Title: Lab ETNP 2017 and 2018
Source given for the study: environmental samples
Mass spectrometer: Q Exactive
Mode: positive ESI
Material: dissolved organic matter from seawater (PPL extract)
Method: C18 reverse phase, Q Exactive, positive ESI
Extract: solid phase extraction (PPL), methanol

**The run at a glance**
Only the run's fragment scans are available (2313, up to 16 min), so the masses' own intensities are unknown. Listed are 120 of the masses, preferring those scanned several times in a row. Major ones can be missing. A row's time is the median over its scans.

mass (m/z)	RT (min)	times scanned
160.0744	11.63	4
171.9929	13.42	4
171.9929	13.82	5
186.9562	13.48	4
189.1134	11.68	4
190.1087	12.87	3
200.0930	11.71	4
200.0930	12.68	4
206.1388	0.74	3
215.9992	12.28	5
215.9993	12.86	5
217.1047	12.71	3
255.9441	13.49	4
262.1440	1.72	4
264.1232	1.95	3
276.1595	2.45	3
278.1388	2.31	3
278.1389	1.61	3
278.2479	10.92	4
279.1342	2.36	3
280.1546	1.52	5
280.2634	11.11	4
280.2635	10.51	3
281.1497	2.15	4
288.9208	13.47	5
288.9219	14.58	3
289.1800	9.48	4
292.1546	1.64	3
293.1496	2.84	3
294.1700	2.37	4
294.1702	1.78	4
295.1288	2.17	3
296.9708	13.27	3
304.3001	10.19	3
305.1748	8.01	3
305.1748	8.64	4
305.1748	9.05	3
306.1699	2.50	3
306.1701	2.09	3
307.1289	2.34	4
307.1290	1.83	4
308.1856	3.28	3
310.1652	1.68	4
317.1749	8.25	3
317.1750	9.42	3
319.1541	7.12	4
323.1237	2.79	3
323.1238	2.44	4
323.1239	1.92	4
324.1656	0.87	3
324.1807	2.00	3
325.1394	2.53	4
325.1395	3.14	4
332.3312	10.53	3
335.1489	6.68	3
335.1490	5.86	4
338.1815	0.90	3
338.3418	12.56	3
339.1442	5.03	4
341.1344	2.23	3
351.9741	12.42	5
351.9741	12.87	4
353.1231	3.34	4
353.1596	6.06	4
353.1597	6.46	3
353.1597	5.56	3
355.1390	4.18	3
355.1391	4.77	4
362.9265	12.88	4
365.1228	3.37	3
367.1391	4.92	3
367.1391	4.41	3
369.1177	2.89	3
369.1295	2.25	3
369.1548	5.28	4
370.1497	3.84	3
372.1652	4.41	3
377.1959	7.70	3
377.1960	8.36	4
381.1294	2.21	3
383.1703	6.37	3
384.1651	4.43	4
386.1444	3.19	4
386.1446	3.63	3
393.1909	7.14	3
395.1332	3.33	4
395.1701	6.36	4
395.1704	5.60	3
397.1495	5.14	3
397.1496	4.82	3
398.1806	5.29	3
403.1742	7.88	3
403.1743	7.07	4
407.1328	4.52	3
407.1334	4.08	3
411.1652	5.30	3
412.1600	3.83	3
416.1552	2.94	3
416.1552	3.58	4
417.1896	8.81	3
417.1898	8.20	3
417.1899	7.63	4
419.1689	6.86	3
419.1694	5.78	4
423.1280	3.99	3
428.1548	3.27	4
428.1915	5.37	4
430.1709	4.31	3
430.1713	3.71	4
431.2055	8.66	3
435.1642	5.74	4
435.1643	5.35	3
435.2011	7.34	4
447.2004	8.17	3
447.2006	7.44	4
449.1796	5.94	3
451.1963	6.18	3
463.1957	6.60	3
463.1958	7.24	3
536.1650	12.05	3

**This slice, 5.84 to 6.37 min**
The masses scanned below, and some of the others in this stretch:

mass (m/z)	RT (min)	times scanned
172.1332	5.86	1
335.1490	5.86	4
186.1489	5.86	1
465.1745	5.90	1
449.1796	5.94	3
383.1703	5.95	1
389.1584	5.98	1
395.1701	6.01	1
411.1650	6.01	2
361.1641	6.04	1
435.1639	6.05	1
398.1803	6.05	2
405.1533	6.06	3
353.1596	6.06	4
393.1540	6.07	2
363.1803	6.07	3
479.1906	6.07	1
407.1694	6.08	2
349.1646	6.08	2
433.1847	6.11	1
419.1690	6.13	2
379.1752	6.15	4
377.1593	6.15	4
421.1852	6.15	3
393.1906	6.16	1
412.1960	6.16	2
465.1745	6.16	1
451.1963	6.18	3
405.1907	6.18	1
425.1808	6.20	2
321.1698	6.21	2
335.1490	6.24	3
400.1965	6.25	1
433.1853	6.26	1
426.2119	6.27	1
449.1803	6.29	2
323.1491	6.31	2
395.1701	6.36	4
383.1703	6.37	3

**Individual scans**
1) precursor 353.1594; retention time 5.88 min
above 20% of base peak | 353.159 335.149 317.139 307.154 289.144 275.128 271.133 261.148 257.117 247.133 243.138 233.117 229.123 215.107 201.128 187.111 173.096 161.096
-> Ion C18H25O7+, likely [M+H]+ of C18H24O7; structure open.
Annotated peaks: 161.096 C11H13O+ (C7H12O6 lost); 187.111 C13H15O+ (C5H10O6 lost); 201.128 C14H17O+ (C4H8O6 lost); 215.107 C14H15O2+ (C4H10O5 lost); 229.123 C15H17O2+ (C3H8O5 lost); 233.117 C14H17O3+ (C4H8O4 lost); 243.138 C16H19O2+ (C2H6O5 lost); 247.133 C15H19O3+ (C3H6O4 lost); 257.117 C16H17O3+; 261.148 C16H21O3+ (C2H4O4 lost); 271.133 C17H19O3+; 275.128 C16H19O4+ (C2H6O3 lost); 289.144 C17H21O4+ (CH2O2 + H2O lost); 307.154 C17H23O5+ (CH2O2 lost); 317.139 C18H21O5+ (2 H2O lost); 335.149 C18H23O6+ (H2O lost); 353.159 C18H25O7+ (precursor)

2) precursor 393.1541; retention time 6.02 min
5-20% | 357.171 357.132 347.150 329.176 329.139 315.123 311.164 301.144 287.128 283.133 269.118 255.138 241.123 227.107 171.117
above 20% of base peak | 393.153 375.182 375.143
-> Ion C20H25O8+, likely [M+H]+ of C20H24O8; structure open.
Annotated peaks: 171.117 C13H15+; 227.107 C15H15O2+ (C5H10O6 lost); 241.123 C16H17O2+ (C4H8O6 lost); 255.138 C17H19O2+ (C3H6O6 lost); 269.118 C17H17O3+ (C3H8O5 lost); 283.133 C18H19O3+ (C2H6O5 lost); 287.128 C17H19O4+ (C3H6O4 lost); 301.144 C18H21O4+ (C2H4O4 lost); 315.123 C18H19O5+ (C2H6O3 lost); 329.139 C19H21O5+ (CH2O2 + H2O lost); 347.150 C19H23O6+ (CH2O2 lost); 375.143 C20H23O7+ (H2O lost); 393.153 C20H25O8+ (precursor)

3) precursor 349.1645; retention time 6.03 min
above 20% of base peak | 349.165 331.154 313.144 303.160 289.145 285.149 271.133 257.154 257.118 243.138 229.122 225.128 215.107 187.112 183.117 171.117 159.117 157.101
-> Ion formula C19H25O6+; adduct and structure open.
Annotated peaks: 159.117 C12H15+ (C7H10O6 lost); 171.117 C13H15+ (C6H10O6 lost); 183.117 C14H15+ (C5H10O6 lost); 187.112 C13H15O+ (C6H10O5 lost); 215.107 C14H15O2+ (C5H10O4 lost); 225.128 C16H17O+ (C3H8O5 lost); 229.122 C15H17O2+ (C4H8O4 lost); 243.138 C16H19O2+ (C3H6O4 lost); 257.118 C16H17O3+ (C3H8O3 lost); 257.154 C17H21O2+ (C2H4O4 lost); 271.133 C17H19O3+ (C2H6O3 lost); 285.149 C18H21O3+ (CH2O2 + H2O lost); 303.160 C18H23O4+ (CH2O2 lost); 313.144 C19H21O4+ (2 H2O lost); 331.154 C19H23O5+ (H2O lost); 349.165 C19H25O6+ (precursor)

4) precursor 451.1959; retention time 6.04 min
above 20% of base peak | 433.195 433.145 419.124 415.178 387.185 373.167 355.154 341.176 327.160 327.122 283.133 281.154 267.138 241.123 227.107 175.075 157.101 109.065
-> Ion formula C23H31O9+; adduct and structure open. This scan alone may not settle the call.
Annotated peaks: 109.065 C7H9O+; 175.075 C11H11O2+; 227.107 C15H15O2+; 241.123 C16H17O2+; 267.138 C18H19O2+ (C5H12O7 lost); 281.154 C19H21O2+ (C4H10O7 lost); 283.133 C18H19O3+ (C5H12O6 lost); 327.160 C20H23O4+ (C3H8O5 lost); 341.176 C21H25O4+ (C2H6O5 lost); 355.154 C21H23O5+

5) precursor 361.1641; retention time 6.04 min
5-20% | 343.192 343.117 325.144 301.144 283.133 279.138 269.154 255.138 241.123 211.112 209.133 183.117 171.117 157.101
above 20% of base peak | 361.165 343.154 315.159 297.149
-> Ion formula C20H25O6+; adduct and structure open.
Annotated peaks: 171.117 C13H15+ (C7H10O6 lost); 183.117 C14H15+ (C6H10O6 lost); 209.133 C16H17+ (C4H8O6 lost); 211.112 C15H15O+ (C5H10O5 lost); 241.123 C16H17O2+ (C4H8O4 lost); 255.138 C17H19O2+ (C3H6O4 lost); 269.154 C18H21O2+ (C2H4O4 lost); 279.138 C19H19O2+; 283.133 C18H19O3+ (C2H6O3 lost); 297.149 C19H21O3+ (CH2O2 + H2O lost); 301.144 C18H21O4+ (C2H4O2 lost); 315.159 C19H23O4+ (CH2O2 lost); 325.144 C20H21O4+ (2 H2O lost); 343.154 C20H23O5+ (H2O lost); 361.165 C20H25O6+ (precursor)

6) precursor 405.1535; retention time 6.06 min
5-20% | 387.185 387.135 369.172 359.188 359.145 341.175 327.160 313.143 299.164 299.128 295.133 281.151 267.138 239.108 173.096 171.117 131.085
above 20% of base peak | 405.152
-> Probably not a sample metabolite as such: calcium adduct ion, CaC15H29N2O8+.

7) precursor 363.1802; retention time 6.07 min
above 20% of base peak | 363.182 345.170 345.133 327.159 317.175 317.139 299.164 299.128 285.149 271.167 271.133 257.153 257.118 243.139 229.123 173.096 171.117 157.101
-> Ion formula C20H27O6+; adduct and structure open.
Annotated peaks: 171.117 C13H15+ (C7H12O6 lost); 229.123 C15H17O2+ (C5H10O4 lost); 243.139 C16H19O2+ (C4H8O4 lost); 257.118 C16H17O3+ (C4H10O3 lost); 257.153 C17H21O2+ (C3H6O4 lost); 271.133 C17H19O3+ (C3H8O3 lost); 285.149 C18H21O3+ (C2H6O3 lost); 299.128 C18H19O4+; 299.164 C19H23O3+ (CH2O2 + H2O lost); 317.139 C18H21O5+ (C2H6O lost); 317.175 C19H25O4+ (CH2O2 lost); 327.159 C20H23O4+ (2 H2O lost); 345.170 C20H25O5+ (H2O lost); 363.182 C20H27O6+ (precursor)

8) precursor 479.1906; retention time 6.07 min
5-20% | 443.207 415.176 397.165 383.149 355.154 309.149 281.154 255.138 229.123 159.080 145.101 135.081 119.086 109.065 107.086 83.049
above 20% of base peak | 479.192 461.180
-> Ion formula probably C24H31O10+.
Annotated peaks: 83.049 C5H7O+; 107.086 C8H11+; 109.065 C7H9O+; 119.086 C9H11+; 135.081 C9H11O+; 145.101 C11H13+; 159.080 C11H11O+; 229.123 C15H17O2+; 255.138 C17H19O2+; 281.154 C19H21O2+ (C5H10O8 lost); 309.149 C20H21O3+ (C4H10O7 lost); 355.154 C21H23O5+ (C3H8O5 lost); 383.149 C22H23O6+; 397.165 C23H25O6+; 415.176 C23H27O7+ (CH2O2 + H2O lost); 461.180 C24H29O9+ (H2O lost); 479.192 C24H31O10+ (precursor)

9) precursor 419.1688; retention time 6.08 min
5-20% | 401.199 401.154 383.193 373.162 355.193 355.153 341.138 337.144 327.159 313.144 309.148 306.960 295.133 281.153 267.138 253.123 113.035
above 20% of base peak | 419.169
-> Likely metal adduct ion.

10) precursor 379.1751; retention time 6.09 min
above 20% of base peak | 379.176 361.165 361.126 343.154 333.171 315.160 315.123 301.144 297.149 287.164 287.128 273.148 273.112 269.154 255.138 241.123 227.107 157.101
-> Ion C20H27O7+, likely [M+H]+ of C20H26O7; structure open.
Annotated peaks: 227.107 C15H15O2+ (C5H12O5 lost); 241.123 C16H17O2+ (C4H10O5 lost); 255.138 C17H19O2+ (C3H8O5 lost); 269.154 C18H21O2+ (C2H6O5 lost); 273.112 C16H17O4+ (C4H10O3 lost); 273.148 C17H21O3+ (C3H6O4 lost); 287.128 C17H19O4+ (C3H8O3 lost); 287.164 C18H23O3+ (C2H4O4 lost); 297.149 C19H21O3+; 301.144 C18H21O4+ (C2H6O3 lost); 315.123 C18H19O5+; 315.160 C19H23O4+ (CH2O2 + H2O lost); 333.171 C19H25O5+ (CH2O2 lost); 343.154 C20H23O5+ (2 H2O lost); 361.165 C20H25O6+ (H2O lost); 379.176 C20H27O7+ (precursor)

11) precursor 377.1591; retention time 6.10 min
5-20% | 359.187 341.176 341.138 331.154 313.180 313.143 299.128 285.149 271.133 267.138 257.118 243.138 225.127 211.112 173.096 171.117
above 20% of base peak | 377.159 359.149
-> Ion formula C20H25O7+; adduct and structure open.
Annotated peaks: 171.117 C13H15+; 211.112 C15H15O+ (C5H10O6 lost); 225.127 C16H17O+ (C4H8O6 lost); 243.138 C16H19O2+ (C4H6O5 lost); 257.118 C16H17O3+ (C4H8O4 lost); 267.138 C18H19O2+ (C2H6O5 lost); 271.133 C17H19O3+ (C3H6O4 lost); 285.149 C18H21O3+ (C2H4O4 lost); 299.128 C18H19O4+ (C2H6O3 lost); 313.143 C19H21O4+ (CH2O2 + H2O lost); 331.154 C19H23O5+ (CH2O2 lost); 341.138 C20H21O5+ (2 H2O lost); 359.149 C20H23O6+ (H2O lost); 377.159 C20H25O7+ (precursor)

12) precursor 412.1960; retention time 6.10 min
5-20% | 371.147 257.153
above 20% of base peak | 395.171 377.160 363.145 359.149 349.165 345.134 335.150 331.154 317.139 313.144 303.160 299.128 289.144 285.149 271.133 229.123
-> Ion C20H30NO8+, likely [M+NH4]+ of C20H26O8; structure open.
Annotated peaks: 229.123 C15H17O2+ (C5H13NO6 lost); 271.133 C17H19O3+; 285.149 C18H21O3+; 289.144 C17H21O4+ (C3H9NO4 lost); 299.128 C18H19O4+; 303.160 C18H23O4+ (C2H7NO4 lost); 313.144 C19H21O4+; 317.139 C18H21O5+; 331.154 C19H23O5+; 335.150 C18H23O6+ (C2H7NO2 lost); 345.134 C19H21O6+; 349.165 C19H25O6+ (CH5NO2 lost); 359.149 C20H23O6+ (2 H2O + NH3 lost); 363.145 C19H23O7+; 377.160 C20H25O7+ (H2O + NH3 lost); 395.171 C20H27O8+ (NH3 lost)

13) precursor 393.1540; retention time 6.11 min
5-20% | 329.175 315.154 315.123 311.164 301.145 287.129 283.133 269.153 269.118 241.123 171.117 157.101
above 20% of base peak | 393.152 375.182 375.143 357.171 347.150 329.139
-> Ion C20H25O8+, likely [M+H]+ of C20H24O8; structure open.
Annotated peaks: 171.117 C13H15+; 241.123 C16H17O2+ (C4H8O6 lost); 269.118 C17H17O3+ (C3H8O5 lost); 269.153 C18H21O2+ (C2H4O6 lost); 283.133 C18H19O3+ (C2H6O5 lost); 287.129 C17H19O4+ (C3H6O4 lost); 301.145 C18H21O4+ (C2H4O4 lost); 315.123 C18H19O5+ (C2H6O3 lost); 329.139 C19H21O5+ (CH2O2 + H2O lost); 347.150 C19H23O6+ (CH2O2 lost); 375.143 C20H23O7+ (H2O lost); 393.152 C20H25O8+ (precursor)

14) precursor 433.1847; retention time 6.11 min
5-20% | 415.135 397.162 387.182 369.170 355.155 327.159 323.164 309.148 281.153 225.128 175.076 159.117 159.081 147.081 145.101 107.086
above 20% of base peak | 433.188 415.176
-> Ion C23H29O8+, likely [M+H]+ of C23H28O8; structure open.
Annotated peaks: 107.086 C8H11+; 145.101 C11H13+; 147.081 C10H11O+; 159.081 C11H11O+; 159.117 C12H15+; 175.076 C11H11O2+; 225.128 C16H17O+; 281.153 C19H21O2+ (C4H8O6 lost); 309.148 C20H21O3+ (C3H8O5 lost); 323.164 C21H23O3+ (C2H6O5 lost); 327.159 C20H23O4+ (C3H6O4 lost); 355.155 C21H23O5+ (C2H6O3 lost); 369.170 C22H25O5+ (CH2O2 + H2O lost); 387.182 C22H27O6+ (CH2O2 lost); 415.176 C23H27O7+ (H2O lost); 433.188 C23H29O8+ (precursor)

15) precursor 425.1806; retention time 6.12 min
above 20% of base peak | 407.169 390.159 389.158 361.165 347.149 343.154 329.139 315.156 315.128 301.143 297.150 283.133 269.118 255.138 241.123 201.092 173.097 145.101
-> Ion C21H29O9+, likely [M+H]+ of C21H28O9; structure open.
Annotated peaks: 145.101 C11H13+; 201.092 C13H13O2+; 241.123 C16H17O2+ (C5H12O7 lost); 255.138 C17H19O2+ (C4H10O7 lost); 283.133 C18H19O3+; 297.150 C19H21O3+; 301.143 C18H21O4+ (C3H8O5 lost); 329.139 C19H21O5+; 343.154 C20H23O5+; 347.149 C19H23O6+ (C2H6O3 lost); 361.165 C20H25O6+ (CH2O2 + H2O lost); 407.169 C21H27O8+ (H2O lost)

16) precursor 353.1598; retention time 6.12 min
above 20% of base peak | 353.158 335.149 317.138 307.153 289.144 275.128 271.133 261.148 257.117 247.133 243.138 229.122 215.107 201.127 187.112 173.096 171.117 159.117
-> Ion C18H25O7+, likely [M+H]+ of C18H24O7; structure open.
Annotated peaks: 159.117 C12H15+ (C6H10O7 lost); 171.117 C13H15+ (C5H10O7 lost); 187.112 C13H15O+ (C5H10O6 lost); 201.127 C14H17O+ (C4H8O6 lost); 215.107 C14H15O2+ (C4H10O5 lost); 229.122 C15H17O2+ (C3H8O5 lost); 243.138 C16H19O2+ (C2H6O5 lost); 247.133 C15H19O3+ (C3H6O4 lost); 257.117 C16H17O3+; 261.148 C16H21O3+ (C2H4O4 lost); 271.133 C17H19O3+; 275.128 C16H19O4+ (C2H6O3 lost); 289.144 C17H21O4+ (CH2O2 + H2O lost); 317.138 C18H21O5+ (2 H2O lost); 335.149 C18H23O6+ (H2O lost); 353.158 C18H25O7+ (precursor)

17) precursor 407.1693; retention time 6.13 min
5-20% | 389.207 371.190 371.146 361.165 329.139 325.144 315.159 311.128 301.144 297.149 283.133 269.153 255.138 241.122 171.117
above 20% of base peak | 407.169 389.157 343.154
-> Ion C21H27O8+, likely [M+H]+ of C21H26O8; structure open.
Annotated peaks: 171.117 C13H15+; 241.122 C16H17O2+ (C5H10O6 lost); 255.138 C17H19O2+ (C4H8O6 lost); 269.153 C18H21O2+ (C3H6O6 lost); 283.133 C18H19O3+ (C3H8O5 lost); 297.149 C19H21O3+ (C2H6O5 lost); 301.144 C18H21O4+ (C3H6O4 lost); 311.128 C19H19O4+; 315.159 C19H23O4+ (C2H4O4 lost); 325.144 C20H21O4+; 329.139 C19H21O5+ (C2H6O3 lost); 343.154 C20H23O5+ (CH2O2 + H2O lost); 361.165 C20H25O6+ (CH2O2 lost); 407.169 C21H27O8+ (precursor)

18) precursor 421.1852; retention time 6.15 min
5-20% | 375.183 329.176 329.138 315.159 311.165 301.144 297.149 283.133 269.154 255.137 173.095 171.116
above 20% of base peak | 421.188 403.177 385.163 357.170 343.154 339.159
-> Ion C22H29O8+, likely [M+H]+ of C22H28O8; structure open.
Annotated peaks: 255.137 C17H19O2+ (C5H10O6 lost); 269.154 C18H21O2+ (C4H8O6 lost); 283.133 C18H19O3+ (C4H10O5 lost); 297.149 C19H21O3+ (C3H8O5 lost); 301.144 C18H21O4+ (C4H8O4 lost); 311.165 C20H23O3+ (C2H6O5 lost); 315.159 C19H23O4+ (C3H6O4 lost); 329.138 C19H21O5+ (C3H8O3 lost); 329.176 C20H25O4+ (C2H4O4 lost); 339.159 C21H23O4+; 343.154 C20H23O5+ (C2H6O3 lost); 357.170 C21H25O5+ (CH2O2 + H2O lost); 421.188 C22H29O8+ (precursor)

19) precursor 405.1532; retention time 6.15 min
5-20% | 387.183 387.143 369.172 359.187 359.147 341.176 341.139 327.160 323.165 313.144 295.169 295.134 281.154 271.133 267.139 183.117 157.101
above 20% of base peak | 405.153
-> Ion formula probably C21H25O8+. This scan alone may not settle the call.
Annotated peaks: 183.117 C14H15+; 267.139 C18H19O2+ (C3H6O6 lost); 271.133 C17H19O3+ (C4H6O5 lost); 281.154 C19H21O2+ (C2H4O6 lost); 295.134 C19H19O3+ (C2H6O5 lost); 313.144 C19H21O4+ (C2H4O4 lost); 327.160 C20H23O4+ (CH2O4 lost); 341.139 C20H21O5+ (CH2O2 + H2O lost); 405.153 C21H25O8+ (precursor)

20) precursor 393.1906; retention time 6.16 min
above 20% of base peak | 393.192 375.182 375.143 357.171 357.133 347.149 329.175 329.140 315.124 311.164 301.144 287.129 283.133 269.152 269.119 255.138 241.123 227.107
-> Ion C21H29O7+, likely [M+H]+ of C21H28O7; structure open.
Annotated peaks: 227.107 C15H15O2+ (C6H14O5 lost); 241.123 C16H17O2+ (C5H12O5 lost); 255.138 C17H19O2+ (C4H10O5 lost); 283.133 C18H19O3+; 287.129 C17H19O4+ (C4H10O3 lost); 301.144 C18H21O4+ (C3H8O3 lost); 311.164 C20H23O3+; 315.124 C18H19O5+; 329.140 C19H21O5+; 329.175 C20H25O4+ (CH2O2 + H2O lost); 347.149 C19H23O6+ (C2H6O lost); 357.171 C21H25O5+ (2 H2O lost); 393.192 C21H29O7+ (precursor)

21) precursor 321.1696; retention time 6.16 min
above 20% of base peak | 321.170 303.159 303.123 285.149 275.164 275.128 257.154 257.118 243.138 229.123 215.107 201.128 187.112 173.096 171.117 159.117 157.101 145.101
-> Ion C18H25O5+, likely [M+H]+ of C18H24O5; structure open.
Annotated peaks: 145.101 C11H13+ (C7H12O5 lost); 159.117 C12H15+ (C6H10O5 lost); 171.117 C13H15+ (C5H10O5 lost); 187.112 C13H15O+ (C5H10O4 lost); 201.128 C14H17O+ (C4H8O4 lost); 215.107 C14H15O2+ (C4H10O3 lost); 229.123 C15H17O2+ (C3H8O3 lost); 243.138 C16H19O2+ (C2H6O3 lost); 257.118 C16H17O3+; 257.154 C17H21O2+ (CH2O2 + H2O lost); 275.128 C16H19O4+ (C2H6O lost); 275.164 C17H23O3+ (CH2O2 lost); 285.149 C18H21O3+ (2 H2O lost); 303.159 C18H23O4+ (H2O lost); 321.170 C18H25O5+ (precursor)

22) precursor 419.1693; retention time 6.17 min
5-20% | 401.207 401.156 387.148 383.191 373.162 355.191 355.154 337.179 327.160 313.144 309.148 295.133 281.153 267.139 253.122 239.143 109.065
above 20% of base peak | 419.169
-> Likely metal adduct ion.

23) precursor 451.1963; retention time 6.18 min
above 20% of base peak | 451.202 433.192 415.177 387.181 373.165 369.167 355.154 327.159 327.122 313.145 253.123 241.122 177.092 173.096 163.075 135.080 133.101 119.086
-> Ion formula probably C23H31O9+.
Annotated peaks: 119.086 C9H11+; 133.101 C10H13+; 135.080 C9H11O+; 163.075 C10H11O2+; 177.092 C11H13O2+; 241.122 C16H17O2+; 253.123 C17H17O2+ (C6H14O7 lost); 313.145 C19H21O4+ (C4H10O5 lost); 327.159 C20H23O4+ (C3H8O5 lost); 355.154 C21H23O5+; 373.165 C21H25O6+ (C2H6O3 lost); 387.181 C22H27O6+ (CH2O2 + H2O lost)

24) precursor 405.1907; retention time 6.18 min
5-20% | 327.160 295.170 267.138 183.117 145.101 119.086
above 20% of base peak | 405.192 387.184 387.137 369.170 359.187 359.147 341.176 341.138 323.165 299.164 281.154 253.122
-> Ion C22H29O7+, likely [M+H]+ of C22H28O7; structure open.
Annotated peaks: 119.086 C9H11+; 145.101 C11H13+; 183.117 C14H15+; 253.122 C17H17O2+ (C5H12O5 lost); 267.138 C18H19O2+ (C4H10O5 lost); 281.154 C19H21O2+ (C3H8O5 lost); 295.170 C20H23O2+ (C2H6O5 lost); 299.164 C19H23O3+ (C3H6O4 lost); 323.165 C21H23O3+; 327.160 C20H23O4+ (C2H6O3 lost); 341.138 C20H21O5+; 341.176 C21H25O4+ (CH2O2 + H2O lost); 369.170 C22H25O5+ (2 H2O lost); 405.192 C22H29O7+ (precursor)

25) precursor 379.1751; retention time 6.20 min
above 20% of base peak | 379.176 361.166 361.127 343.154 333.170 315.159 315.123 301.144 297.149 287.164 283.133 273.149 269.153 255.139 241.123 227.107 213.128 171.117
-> Ion C20H27O7+, likely [M+H]+ of C20H26O7; structure open.
Annotated peaks: 171.117 C13H15+; 213.128 C15H17O+ (C5H10O6 lost); 227.107 C15H15O2+ (C5H12O5 lost); 241.123 C16H17O2+ (C4H10O5 lost); 255.139 C17H19O2+ (C3H8O5 lost); 269.153 C18H21O2+ (C2H6O5 lost); 273.149 C17H21O3+ (C3H6O4 lost); 283.133 C18H19O3+; 287.164 C18H23O3+ (C2H4O4 lost); 297.149 C19H21O3+; 301.144 C18H21O4+ (C2H6O3 lost); 315.123 C18H19O5+; 315.159 C19H23O4+ (CH2O2 + H2O lost); 333.170 C19H25O5+ (CH2O2 lost); 343.154 C20H23O5+ (2 H2O lost); 379.176 C20H27O7+ (precursor)

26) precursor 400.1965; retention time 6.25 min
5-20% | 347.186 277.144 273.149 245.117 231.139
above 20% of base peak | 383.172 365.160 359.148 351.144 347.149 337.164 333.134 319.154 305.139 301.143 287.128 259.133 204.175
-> Ion formula C19H30NO8+; adduct and structure open.
Annotated peaks: 204.175 C14H22N+ (C5H8O8 lost); 231.139 C15H19O2+ (C4H11NO6 lost); 259.133 C16H19O3+; 273.149 C17H21O3+; 277.144 C16H21O4+ (C3H9NO4 lost); 287.128 C17H19O4+; 301.143 C18H21O4+; 305.139 C17H21O5+; 319.154 C18H23O5+; 333.134 C18H21O6+; 337.164 C18H25O6+ (CH5NO2 lost); 347.149 C19H23O6+ (2 H2O + NH3 lost); 351.144 C18H23O7+; 365.160 C19H25O7+ (H2O + NH3 lost)

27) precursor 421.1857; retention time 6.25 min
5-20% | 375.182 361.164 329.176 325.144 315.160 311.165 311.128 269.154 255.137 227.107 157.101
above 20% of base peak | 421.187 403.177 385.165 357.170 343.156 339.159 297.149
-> Ion C22H29O8+, likely [M+H]+ of C22H28O8; structure open.
Annotated peaks: 227.107 C15H15O2+ (C7H14O6 lost); 255.137 C17H19O2+ (C5H10O6 lost); 269.154 C18H21O2+ (C4H8O6 lost); 297.149 C19H21O3+ (C3H8O5 lost); 311.128 C19H19O4+; 311.165 C20H23O3+ (C2H6O5 lost); 315.160 C19H23O4+ (C3H6O4 lost); 325.144 C20H21O4+; 339.159 C21H23O4+; 357.170 C21H25O5+ (CH2O2 + H2O lost); 361.164 C20H25O6+ (C2H4O2 lost); 375.182 C21H27O6+ (CH2O2 lost); 385.165 C22H25O6+ (2 H2O lost); 421.187 C22H29O8+ (precursor)

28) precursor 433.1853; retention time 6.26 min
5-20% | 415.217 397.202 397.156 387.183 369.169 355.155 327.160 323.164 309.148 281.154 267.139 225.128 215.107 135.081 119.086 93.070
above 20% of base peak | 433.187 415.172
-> Ion C23H29O8+, likely [M+H]+ of C23H28O8; structure open.
Annotated peaks: 93.070 C7H9+; 119.086 C9H11+; 135.081 C9H11O+; 215.107 C14H15O2+; 225.128 C16H17O+; 267.139 C18H19O2+ (C5H10O6 lost); 281.154 C19H21O2+ (C4H8O6 lost); 309.148 C20H21O3+ (C3H8O5 lost); 323.164 C21H23O3+ (C2H6O5 lost); 327.160 C20H23O4+ (C3H6O4 lost); 355.155 C21H23O5+ (C2H6O3 lost); 369.169 C22H25O5+ (CH2O2 + H2O lost); 433.187 C23H29O8+ (precursor)

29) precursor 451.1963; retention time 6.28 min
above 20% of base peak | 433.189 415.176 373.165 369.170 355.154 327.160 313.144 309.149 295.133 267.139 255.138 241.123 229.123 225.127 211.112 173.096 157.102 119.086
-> Ion formula C23H31O9+; adduct and structure open. Class: Prenol lipids.
Annotated peaks: 119.086 C9H11+; 211.112 C15H15O+; 225.127 C16H17O+; 229.123 C15H17O2+; 241.123 C16H17O2+; 255.138 C17H19O2+ (C6H12O7 lost); 267.139 C18H19O2+ (C5H12O7 lost); 309.149 C20H21O3+; 313.144 C19H21O4+ (C4H10O5 lost); 327.160 C20H23O4+ (C3H8O5 lost); 355.154 C21H23O5+; 369.170 C22H25O5+; 373.165 C21H25O6+ (C2H6O3 lost); 415.176 C23H27O7+ (2 H2O lost)

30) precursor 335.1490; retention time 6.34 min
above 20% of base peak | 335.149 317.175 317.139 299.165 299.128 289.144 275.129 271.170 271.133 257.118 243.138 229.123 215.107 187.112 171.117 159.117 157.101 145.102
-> Ion C18H23O6+, likely [M+H]+ of C18H22O6; structure open.
Annotated peaks: 145.102 C11H13+ (C7H10O6 lost); 159.117 C12H15+ (C6H8O6 lost); 171.117 C13H15+ (C5H8O6 lost); 187.112 C13H15O+ (C5H8O5 lost); 215.107 C14H15O2+ (C4H8O4 lost); 229.123 C15H17O2+ (C3H6O4 lost); 243.138 C16H19O2+ (C2H4O4 lost); 257.118 C16H17O3+ (C2H6O3 lost); 271.133 C17H19O3+ (CH2O2 + H2O lost); 275.129 C16H19O4+ (C2H4O2 lost); 289.144 C17H21O4+ (CH2O2 lost); 299.128 C18H19O4+ (2 H2O lost); 317.139 C18H21O5+ (H2O lost); 335.149 C18H23O6+ (precursor)

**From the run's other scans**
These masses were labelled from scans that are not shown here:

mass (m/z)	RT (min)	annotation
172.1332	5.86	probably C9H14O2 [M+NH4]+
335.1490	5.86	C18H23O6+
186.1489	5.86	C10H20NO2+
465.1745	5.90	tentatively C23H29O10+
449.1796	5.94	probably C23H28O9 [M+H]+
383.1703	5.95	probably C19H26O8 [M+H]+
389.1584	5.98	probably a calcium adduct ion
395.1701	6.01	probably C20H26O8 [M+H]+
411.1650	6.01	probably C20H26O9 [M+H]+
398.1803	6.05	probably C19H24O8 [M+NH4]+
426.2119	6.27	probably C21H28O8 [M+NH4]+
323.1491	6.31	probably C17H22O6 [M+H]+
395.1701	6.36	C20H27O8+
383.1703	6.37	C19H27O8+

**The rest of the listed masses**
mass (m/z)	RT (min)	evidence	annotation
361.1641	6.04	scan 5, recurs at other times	C20H25O6+ (perhaps background, or a peak's tail)
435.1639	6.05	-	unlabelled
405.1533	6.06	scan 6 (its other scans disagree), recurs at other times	probably a calcium adduct ion (perhaps background, or a peak's tail)
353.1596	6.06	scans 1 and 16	probably C18H24O7 [M+H]+
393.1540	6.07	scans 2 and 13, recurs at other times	probably C20H24O8 [M+H]+ (perhaps background, or a peak's tail)
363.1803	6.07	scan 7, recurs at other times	C20H27O6+ (perhaps background, or a peak's tail)
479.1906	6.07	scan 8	tentatively C24H31O10+
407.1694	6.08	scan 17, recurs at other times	probably C21H26O8 [M+H]+ (perhaps background, or a peak's tail)
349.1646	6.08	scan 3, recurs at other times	C19H25O6+ (perhaps background, or a peak's tail)
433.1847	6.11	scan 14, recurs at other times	probably C23H28O8 [M+H]+ (perhaps background, or a peak's tail)
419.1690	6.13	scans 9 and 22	probably a metal adduct ion
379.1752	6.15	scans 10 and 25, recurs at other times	probably C20H26O7 [M+H]+ (perhaps background, or a peak's tail)
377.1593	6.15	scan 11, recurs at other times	C20H25O7+ (perhaps background, or a peak's tail)
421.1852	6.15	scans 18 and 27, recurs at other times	probably C22H28O8 [M+H]+ (perhaps background, or a peak's tail)
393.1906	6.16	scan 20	probably C21H28O7 [M+H]+
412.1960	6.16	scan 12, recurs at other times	probably C20H26O8 [M+NH4]+ (perhaps background, or a peak's tail)
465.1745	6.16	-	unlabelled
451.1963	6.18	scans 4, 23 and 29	probably C23H31O9+
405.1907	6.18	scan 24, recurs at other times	probably C22H28O7 [M+H]+ (perhaps background, or a peak's tail)
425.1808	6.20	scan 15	probably C21H28O9 [M+H]+
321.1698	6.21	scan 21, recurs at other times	probably C18H24O5 [M+H]+ (perhaps background, or a peak's tail)
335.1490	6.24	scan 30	probably C18H22O6 [M+H]+
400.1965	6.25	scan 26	C19H30NO8+
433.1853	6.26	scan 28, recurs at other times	probably C23H28O8 [M+H]+ (perhaps background, or a peak's tail)
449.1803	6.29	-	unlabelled